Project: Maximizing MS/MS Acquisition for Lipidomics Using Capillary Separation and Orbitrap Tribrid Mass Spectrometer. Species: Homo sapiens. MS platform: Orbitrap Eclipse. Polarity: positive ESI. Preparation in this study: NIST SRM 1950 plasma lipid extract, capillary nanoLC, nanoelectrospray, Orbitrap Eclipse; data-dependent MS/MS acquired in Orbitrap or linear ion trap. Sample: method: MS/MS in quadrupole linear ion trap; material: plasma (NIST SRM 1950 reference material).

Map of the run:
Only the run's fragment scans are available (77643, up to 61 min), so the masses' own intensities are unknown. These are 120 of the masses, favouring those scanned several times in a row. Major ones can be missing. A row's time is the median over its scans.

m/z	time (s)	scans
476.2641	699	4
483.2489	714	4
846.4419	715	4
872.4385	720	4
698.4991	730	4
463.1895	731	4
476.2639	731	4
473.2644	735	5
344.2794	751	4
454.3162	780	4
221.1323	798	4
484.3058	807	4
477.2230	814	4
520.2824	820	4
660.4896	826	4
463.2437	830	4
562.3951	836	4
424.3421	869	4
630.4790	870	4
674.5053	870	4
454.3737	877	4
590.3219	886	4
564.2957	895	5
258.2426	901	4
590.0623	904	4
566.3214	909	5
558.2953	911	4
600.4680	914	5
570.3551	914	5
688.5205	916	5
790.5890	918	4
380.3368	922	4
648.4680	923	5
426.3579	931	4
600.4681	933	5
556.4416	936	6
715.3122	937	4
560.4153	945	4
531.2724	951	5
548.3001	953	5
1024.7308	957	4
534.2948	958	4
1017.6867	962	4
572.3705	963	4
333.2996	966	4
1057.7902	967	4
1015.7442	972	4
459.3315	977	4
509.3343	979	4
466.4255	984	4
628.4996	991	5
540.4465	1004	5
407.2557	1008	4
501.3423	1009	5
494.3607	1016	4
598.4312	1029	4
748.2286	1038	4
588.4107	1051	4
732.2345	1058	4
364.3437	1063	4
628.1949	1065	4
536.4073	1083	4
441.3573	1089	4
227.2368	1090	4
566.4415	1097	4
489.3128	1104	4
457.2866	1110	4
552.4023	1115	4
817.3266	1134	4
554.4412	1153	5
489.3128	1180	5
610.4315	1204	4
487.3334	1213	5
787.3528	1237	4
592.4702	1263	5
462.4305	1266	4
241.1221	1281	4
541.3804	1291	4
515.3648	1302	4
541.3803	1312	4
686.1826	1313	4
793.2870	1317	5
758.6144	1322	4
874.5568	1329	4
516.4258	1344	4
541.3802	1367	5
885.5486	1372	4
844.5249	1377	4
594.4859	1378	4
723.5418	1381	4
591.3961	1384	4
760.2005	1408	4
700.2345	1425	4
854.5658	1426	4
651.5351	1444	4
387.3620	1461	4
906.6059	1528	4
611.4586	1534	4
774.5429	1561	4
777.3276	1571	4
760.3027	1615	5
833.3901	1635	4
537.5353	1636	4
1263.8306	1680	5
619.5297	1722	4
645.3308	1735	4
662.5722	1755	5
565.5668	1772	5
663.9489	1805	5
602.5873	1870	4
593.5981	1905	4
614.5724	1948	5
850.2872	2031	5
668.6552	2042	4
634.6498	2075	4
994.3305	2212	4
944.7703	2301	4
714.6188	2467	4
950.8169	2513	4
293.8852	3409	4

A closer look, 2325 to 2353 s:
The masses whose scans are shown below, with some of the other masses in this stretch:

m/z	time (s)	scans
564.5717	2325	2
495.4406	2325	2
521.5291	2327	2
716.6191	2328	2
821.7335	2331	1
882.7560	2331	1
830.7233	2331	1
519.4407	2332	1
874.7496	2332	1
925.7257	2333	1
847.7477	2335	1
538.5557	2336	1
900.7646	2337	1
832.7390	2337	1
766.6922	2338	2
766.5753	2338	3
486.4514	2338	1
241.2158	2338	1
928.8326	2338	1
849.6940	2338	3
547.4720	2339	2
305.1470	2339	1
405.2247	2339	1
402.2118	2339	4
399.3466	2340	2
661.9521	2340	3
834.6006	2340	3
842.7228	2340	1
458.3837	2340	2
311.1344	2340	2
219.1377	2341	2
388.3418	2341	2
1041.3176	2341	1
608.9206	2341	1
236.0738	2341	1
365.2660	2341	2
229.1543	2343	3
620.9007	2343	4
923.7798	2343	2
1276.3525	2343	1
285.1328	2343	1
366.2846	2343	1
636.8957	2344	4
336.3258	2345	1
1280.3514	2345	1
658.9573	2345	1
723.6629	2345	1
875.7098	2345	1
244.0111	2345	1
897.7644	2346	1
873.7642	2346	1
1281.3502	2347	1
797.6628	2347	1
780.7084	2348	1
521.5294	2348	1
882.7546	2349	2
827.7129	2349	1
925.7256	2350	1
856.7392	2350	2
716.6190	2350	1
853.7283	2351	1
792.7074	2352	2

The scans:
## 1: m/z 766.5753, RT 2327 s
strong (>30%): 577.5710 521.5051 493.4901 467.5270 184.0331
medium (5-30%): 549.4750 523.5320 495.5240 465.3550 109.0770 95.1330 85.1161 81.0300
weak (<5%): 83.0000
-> Tentative composition C44H81NO7P+. This scan alone may not settle the call. Estimated probability 0.72.
Peak formulas, by exact mass: m/z 521.5051 C38H65+; m/z 549.4750 C34H63NO4+•; m/z 577.5710 C42H73+

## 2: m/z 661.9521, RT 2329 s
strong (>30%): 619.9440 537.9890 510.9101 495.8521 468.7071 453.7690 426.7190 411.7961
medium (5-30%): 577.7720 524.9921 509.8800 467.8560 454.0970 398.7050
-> Likely inorganic or metal-containing ion. Estimated probability 0.65.

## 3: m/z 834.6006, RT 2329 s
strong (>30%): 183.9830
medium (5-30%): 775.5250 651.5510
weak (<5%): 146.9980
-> Tentative composition C48H85NO8P+. This scan alone may not settle the call. Some main peaks are unassigned, so the spectrum may be mixed.

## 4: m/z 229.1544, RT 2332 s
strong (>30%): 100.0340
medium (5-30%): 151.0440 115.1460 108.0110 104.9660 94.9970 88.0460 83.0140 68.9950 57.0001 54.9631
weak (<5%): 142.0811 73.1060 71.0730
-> Tentative composition C11H21N2O3+. This scan alone may not settle the call. Some main peaks are unassigned, so the spectrum may be mixed.

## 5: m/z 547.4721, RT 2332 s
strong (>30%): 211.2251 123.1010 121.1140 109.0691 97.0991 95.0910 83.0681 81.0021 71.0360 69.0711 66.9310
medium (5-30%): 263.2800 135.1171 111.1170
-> Tentative composition C35H63O4+.

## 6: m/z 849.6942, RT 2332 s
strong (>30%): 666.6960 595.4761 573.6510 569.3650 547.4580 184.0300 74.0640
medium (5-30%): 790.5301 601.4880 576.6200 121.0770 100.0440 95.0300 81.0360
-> Tentative composition C53H94NaO6+. This scan alone may not settle the call.

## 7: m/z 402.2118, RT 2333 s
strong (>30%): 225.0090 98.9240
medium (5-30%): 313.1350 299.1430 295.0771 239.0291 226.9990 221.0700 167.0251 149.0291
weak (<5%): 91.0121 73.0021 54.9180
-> Likely siloxane background ion. This scan alone may not settle the call. Estimated probability 0.93.

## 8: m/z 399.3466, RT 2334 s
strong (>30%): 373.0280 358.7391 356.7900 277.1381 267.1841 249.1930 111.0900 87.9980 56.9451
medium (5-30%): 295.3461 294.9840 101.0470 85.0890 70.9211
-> Tentative composition C24H47O4+. Some main peaks are unassigned, so the spectrum may be mixed.

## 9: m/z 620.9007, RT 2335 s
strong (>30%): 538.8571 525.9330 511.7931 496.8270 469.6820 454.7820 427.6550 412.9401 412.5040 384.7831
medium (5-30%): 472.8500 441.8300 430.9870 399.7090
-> Likely inorganic or metal-containing ion. Estimated probability 0.65.

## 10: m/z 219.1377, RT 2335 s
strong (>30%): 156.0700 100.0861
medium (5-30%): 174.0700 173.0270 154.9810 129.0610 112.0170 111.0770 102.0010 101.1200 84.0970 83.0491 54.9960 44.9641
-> No confident formula. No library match.

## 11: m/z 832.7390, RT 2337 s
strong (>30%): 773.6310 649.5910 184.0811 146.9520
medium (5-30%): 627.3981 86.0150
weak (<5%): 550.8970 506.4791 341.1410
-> Tentative composition C52H98NO6+. Some main peaks are unassigned, so the spectrum may be mixed.

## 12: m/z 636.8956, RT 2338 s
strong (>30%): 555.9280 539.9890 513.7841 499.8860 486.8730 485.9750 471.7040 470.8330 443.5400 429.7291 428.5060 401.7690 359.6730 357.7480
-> Likely inorganic or metal-containing ion. Estimated probability 0.65.

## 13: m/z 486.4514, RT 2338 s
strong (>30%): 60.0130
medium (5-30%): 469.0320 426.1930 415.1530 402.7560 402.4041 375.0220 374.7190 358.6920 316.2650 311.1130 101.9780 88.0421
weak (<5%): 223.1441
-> Tentative composition C29H60NO4+. Some main peaks are unassigned, so the spectrum may be mixed.

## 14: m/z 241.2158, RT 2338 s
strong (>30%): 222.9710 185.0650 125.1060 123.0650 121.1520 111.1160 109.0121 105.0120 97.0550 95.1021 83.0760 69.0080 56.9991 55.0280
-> No confident formula. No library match.

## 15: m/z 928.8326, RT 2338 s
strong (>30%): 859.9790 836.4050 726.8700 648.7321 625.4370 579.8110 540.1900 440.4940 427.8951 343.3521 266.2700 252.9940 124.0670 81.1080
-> Tentative composition C59H110NO6+.

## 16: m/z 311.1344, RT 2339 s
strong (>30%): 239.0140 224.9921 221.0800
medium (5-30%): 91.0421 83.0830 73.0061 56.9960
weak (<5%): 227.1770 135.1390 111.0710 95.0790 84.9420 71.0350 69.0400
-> Likely siloxane background ion. This scan alone may not settle the call. Estimated probability 0.93.

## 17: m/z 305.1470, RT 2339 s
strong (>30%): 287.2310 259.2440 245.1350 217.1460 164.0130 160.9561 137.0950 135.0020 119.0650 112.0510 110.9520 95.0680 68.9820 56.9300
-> Tentative composition C14H22N2NaO4+. This ion alone may not settle the call.

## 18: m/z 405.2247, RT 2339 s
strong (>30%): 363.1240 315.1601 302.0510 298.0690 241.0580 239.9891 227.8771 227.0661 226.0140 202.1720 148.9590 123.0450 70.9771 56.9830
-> Tentative composition C21H34NaO6+. This ion alone may not settle the call. Some main peaks are unassigned, so the spectrum may be mixed.

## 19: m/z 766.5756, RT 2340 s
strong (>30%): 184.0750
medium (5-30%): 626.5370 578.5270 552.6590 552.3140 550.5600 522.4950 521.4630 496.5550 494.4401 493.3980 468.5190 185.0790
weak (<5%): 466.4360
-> Tentative composition C44H81NO7P+. Estimated probability 0.83.
Peak formulas, by exact mass: m/z 184.0750 C12H10NO+

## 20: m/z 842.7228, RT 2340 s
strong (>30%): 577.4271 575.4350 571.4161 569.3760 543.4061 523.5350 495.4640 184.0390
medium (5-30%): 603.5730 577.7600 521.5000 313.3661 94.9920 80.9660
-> Tentative composition C53H96NO6+.

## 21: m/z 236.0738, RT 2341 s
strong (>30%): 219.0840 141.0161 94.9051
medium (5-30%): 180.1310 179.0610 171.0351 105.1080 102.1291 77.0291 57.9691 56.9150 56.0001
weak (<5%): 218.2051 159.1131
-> Tentative composition C12H14NO2S+. This scan alone may not settle the call. Some main peaks are unassigned, so the spectrum may be mixed.

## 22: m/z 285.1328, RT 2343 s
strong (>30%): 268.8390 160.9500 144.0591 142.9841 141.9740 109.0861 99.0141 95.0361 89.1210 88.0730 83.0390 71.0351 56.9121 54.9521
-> No confident formula. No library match.

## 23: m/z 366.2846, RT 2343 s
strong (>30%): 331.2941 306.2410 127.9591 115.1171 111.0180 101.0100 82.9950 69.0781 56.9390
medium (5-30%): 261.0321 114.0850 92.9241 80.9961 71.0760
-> No confident formula. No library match.

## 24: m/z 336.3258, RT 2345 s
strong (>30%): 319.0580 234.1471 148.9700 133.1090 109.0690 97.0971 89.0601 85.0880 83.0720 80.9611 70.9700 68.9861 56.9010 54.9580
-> No confident formula. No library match.

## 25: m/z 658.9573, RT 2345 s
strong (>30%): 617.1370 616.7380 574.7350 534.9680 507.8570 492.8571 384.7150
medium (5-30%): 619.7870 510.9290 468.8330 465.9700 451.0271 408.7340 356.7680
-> Likely inorganic or metal-containing ion. Estimated probability 0.65.

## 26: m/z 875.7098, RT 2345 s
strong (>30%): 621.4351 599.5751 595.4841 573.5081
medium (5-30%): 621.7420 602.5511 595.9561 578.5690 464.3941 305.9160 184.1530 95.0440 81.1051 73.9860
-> Tentative composition C55H96NaO6+. This scan alone may not settle the call.

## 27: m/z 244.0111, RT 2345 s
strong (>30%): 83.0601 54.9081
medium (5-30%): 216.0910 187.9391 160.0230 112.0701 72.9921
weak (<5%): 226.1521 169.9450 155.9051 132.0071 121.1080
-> No confident formula. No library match.

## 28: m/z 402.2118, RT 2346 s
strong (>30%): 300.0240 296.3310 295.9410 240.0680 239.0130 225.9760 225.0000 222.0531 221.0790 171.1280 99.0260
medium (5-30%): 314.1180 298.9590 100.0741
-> Likely siloxane background ion. This scan alone may not settle the call. Estimated probability 0.93.

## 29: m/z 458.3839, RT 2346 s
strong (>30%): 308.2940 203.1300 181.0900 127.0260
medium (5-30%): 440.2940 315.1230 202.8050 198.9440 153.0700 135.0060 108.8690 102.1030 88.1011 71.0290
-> Tentative composition C26H52NO5+. Estimated probability 0.57.
Peak formulas, by exact mass: m/z 127.0260 C5H5NO3+•; m/z 153.0700 C12H9+; m/z 203.1300 C13H17NO+•; m/z 308.2940 C20H38NO+

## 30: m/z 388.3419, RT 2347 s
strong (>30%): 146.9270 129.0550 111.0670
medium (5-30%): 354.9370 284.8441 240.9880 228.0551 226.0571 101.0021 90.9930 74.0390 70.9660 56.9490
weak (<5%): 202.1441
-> Tentative composition C22H46NO4+. Estimated probability 0.66.
Structure candidates for C22H42O4 [M+NH4]+, most likely first: Dioctyl adipate, CCCCCCCCOC(=O)CCCCC(=O)OCCCCCCCC: 0.23; Di(2-ethylhexyl) adipate, CCCCC(CC)COC(=O)CCCCC(=O)OCC(CC)CCCC: 0.07; something else: 0.70
Peak formulas, by exact mass: m/z 129.0550 C6H9O3+; m/z 202.1441 C10H20NO3+

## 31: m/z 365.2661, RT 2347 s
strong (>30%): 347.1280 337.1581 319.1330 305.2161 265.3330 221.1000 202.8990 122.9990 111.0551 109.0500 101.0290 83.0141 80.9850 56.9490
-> No confident formula. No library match.

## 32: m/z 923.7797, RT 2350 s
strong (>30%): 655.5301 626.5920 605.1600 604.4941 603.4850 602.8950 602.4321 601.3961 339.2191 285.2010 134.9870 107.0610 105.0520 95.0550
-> Tentative composition C58H103N2O6+. This ion alone may not settle the call.

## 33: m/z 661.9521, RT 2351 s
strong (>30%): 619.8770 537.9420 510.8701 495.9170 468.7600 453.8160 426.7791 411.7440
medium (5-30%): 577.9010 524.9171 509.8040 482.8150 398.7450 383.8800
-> Likely inorganic or metal-containing ion. Estimated probability 0.65.

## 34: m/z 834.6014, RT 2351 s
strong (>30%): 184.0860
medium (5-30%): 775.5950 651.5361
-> Tentative composition C48H85NO8P+. Estimated probability 0.55.
Peak formulas, by exact mass: m/z 651.5361 C46H69NO+•; m/z 775.5950 C47H84O6P+

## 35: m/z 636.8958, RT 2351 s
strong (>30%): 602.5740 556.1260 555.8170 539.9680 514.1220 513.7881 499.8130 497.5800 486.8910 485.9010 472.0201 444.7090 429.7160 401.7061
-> Likely inorganic or metal-containing ion. Estimated probability 0.65.

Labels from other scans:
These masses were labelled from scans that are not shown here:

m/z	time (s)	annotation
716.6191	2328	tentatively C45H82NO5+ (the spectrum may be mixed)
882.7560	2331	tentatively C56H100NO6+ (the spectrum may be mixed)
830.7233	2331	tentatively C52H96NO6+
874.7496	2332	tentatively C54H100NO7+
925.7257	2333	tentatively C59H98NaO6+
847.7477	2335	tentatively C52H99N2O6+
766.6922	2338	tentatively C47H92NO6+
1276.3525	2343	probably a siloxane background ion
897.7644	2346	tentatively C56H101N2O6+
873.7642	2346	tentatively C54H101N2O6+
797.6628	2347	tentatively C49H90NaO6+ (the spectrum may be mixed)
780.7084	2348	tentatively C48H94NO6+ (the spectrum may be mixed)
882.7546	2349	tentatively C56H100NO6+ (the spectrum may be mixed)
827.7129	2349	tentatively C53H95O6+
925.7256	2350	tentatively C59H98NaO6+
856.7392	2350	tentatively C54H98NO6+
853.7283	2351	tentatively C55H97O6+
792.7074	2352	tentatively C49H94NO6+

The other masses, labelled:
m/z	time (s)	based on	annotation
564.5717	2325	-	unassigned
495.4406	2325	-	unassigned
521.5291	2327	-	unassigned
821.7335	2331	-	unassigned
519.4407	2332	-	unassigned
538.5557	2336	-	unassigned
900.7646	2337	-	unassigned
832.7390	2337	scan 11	tentatively C52H98NO6+ (the spectrum may be mixed)
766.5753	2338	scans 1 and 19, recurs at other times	tentatively C44H81NO7P+ (perhaps background, or a peak's tail)
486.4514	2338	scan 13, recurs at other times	tentatively C29H60NO4+ (the spectrum may be mixed) (perhaps background, or a peak's tail)
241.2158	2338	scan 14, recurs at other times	unassigned (perhaps background, or a peak's tail)
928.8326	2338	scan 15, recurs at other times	tentatively C59H110NO6+ (perhaps background, or a peak's tail)
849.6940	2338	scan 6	tentatively C53H94NaO6+
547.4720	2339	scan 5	tentatively C35H63O4+
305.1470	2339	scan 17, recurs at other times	tentatively C14H22N2NaO4+ (perhaps background, or a peak's tail)
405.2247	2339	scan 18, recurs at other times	tentatively C21H34NaO6+ (the spectrum may be mixed) (perhaps background, or a peak's tail)
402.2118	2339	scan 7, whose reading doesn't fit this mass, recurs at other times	unassigned (perhaps background, or a peak's tail)
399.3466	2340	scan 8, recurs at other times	tentatively C24H47O4+ (the spectrum may be mixed) (perhaps background, or a peak's tail)
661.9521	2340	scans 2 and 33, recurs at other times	probably an inorganic or metal-containing ion (perhaps background, or a peak's tail)
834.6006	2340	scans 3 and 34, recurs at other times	tentatively C48H85NO8P+ (the spectrum may be mixed) (perhaps background, or a peak's tail)
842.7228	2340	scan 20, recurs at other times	tentatively C53H96NO6+ (perhaps background, or a peak's tail)
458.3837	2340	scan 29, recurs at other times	tentatively C26H52NO5+ (perhaps background, or a peak's tail)
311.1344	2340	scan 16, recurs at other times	probably a siloxane background ion (perhaps background, or a peak's tail)
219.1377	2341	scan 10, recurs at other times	unassigned (perhaps background, or a peak's tail)
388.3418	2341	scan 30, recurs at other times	tentatively C22H46NO4+ (perhaps background, or a peak's tail)
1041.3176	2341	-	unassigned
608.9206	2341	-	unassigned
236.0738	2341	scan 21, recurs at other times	tentatively C12H14NO2S+ (the spectrum may be mixed) (perhaps background, or a peak's tail)
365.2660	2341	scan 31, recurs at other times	unassigned (perhaps background, or a peak's tail)
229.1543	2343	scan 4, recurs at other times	tentatively C11H21N2O3+ (the spectrum may be mixed) (perhaps background, or a peak's tail)
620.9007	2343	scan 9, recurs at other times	probably an inorganic or metal-containing ion (perhaps background, or a peak's tail)
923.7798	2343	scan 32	tentatively C58H103N2O6+
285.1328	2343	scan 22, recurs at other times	unassigned (perhaps background, or a peak's tail)
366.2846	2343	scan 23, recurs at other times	unassigned (perhaps background, or a peak's tail)
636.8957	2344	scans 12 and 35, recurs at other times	probably an inorganic or metal-containing ion (perhaps background, or a peak's tail)
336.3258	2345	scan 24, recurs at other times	unassigned (perhaps background, or a peak's tail)
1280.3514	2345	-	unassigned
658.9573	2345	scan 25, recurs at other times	probably an inorganic or metal-containing ion (perhaps background, or a peak's tail)
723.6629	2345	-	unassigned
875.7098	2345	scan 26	tentatively C55H96NaO6+
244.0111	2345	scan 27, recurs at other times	unassigned (perhaps background, or a peak's tail)
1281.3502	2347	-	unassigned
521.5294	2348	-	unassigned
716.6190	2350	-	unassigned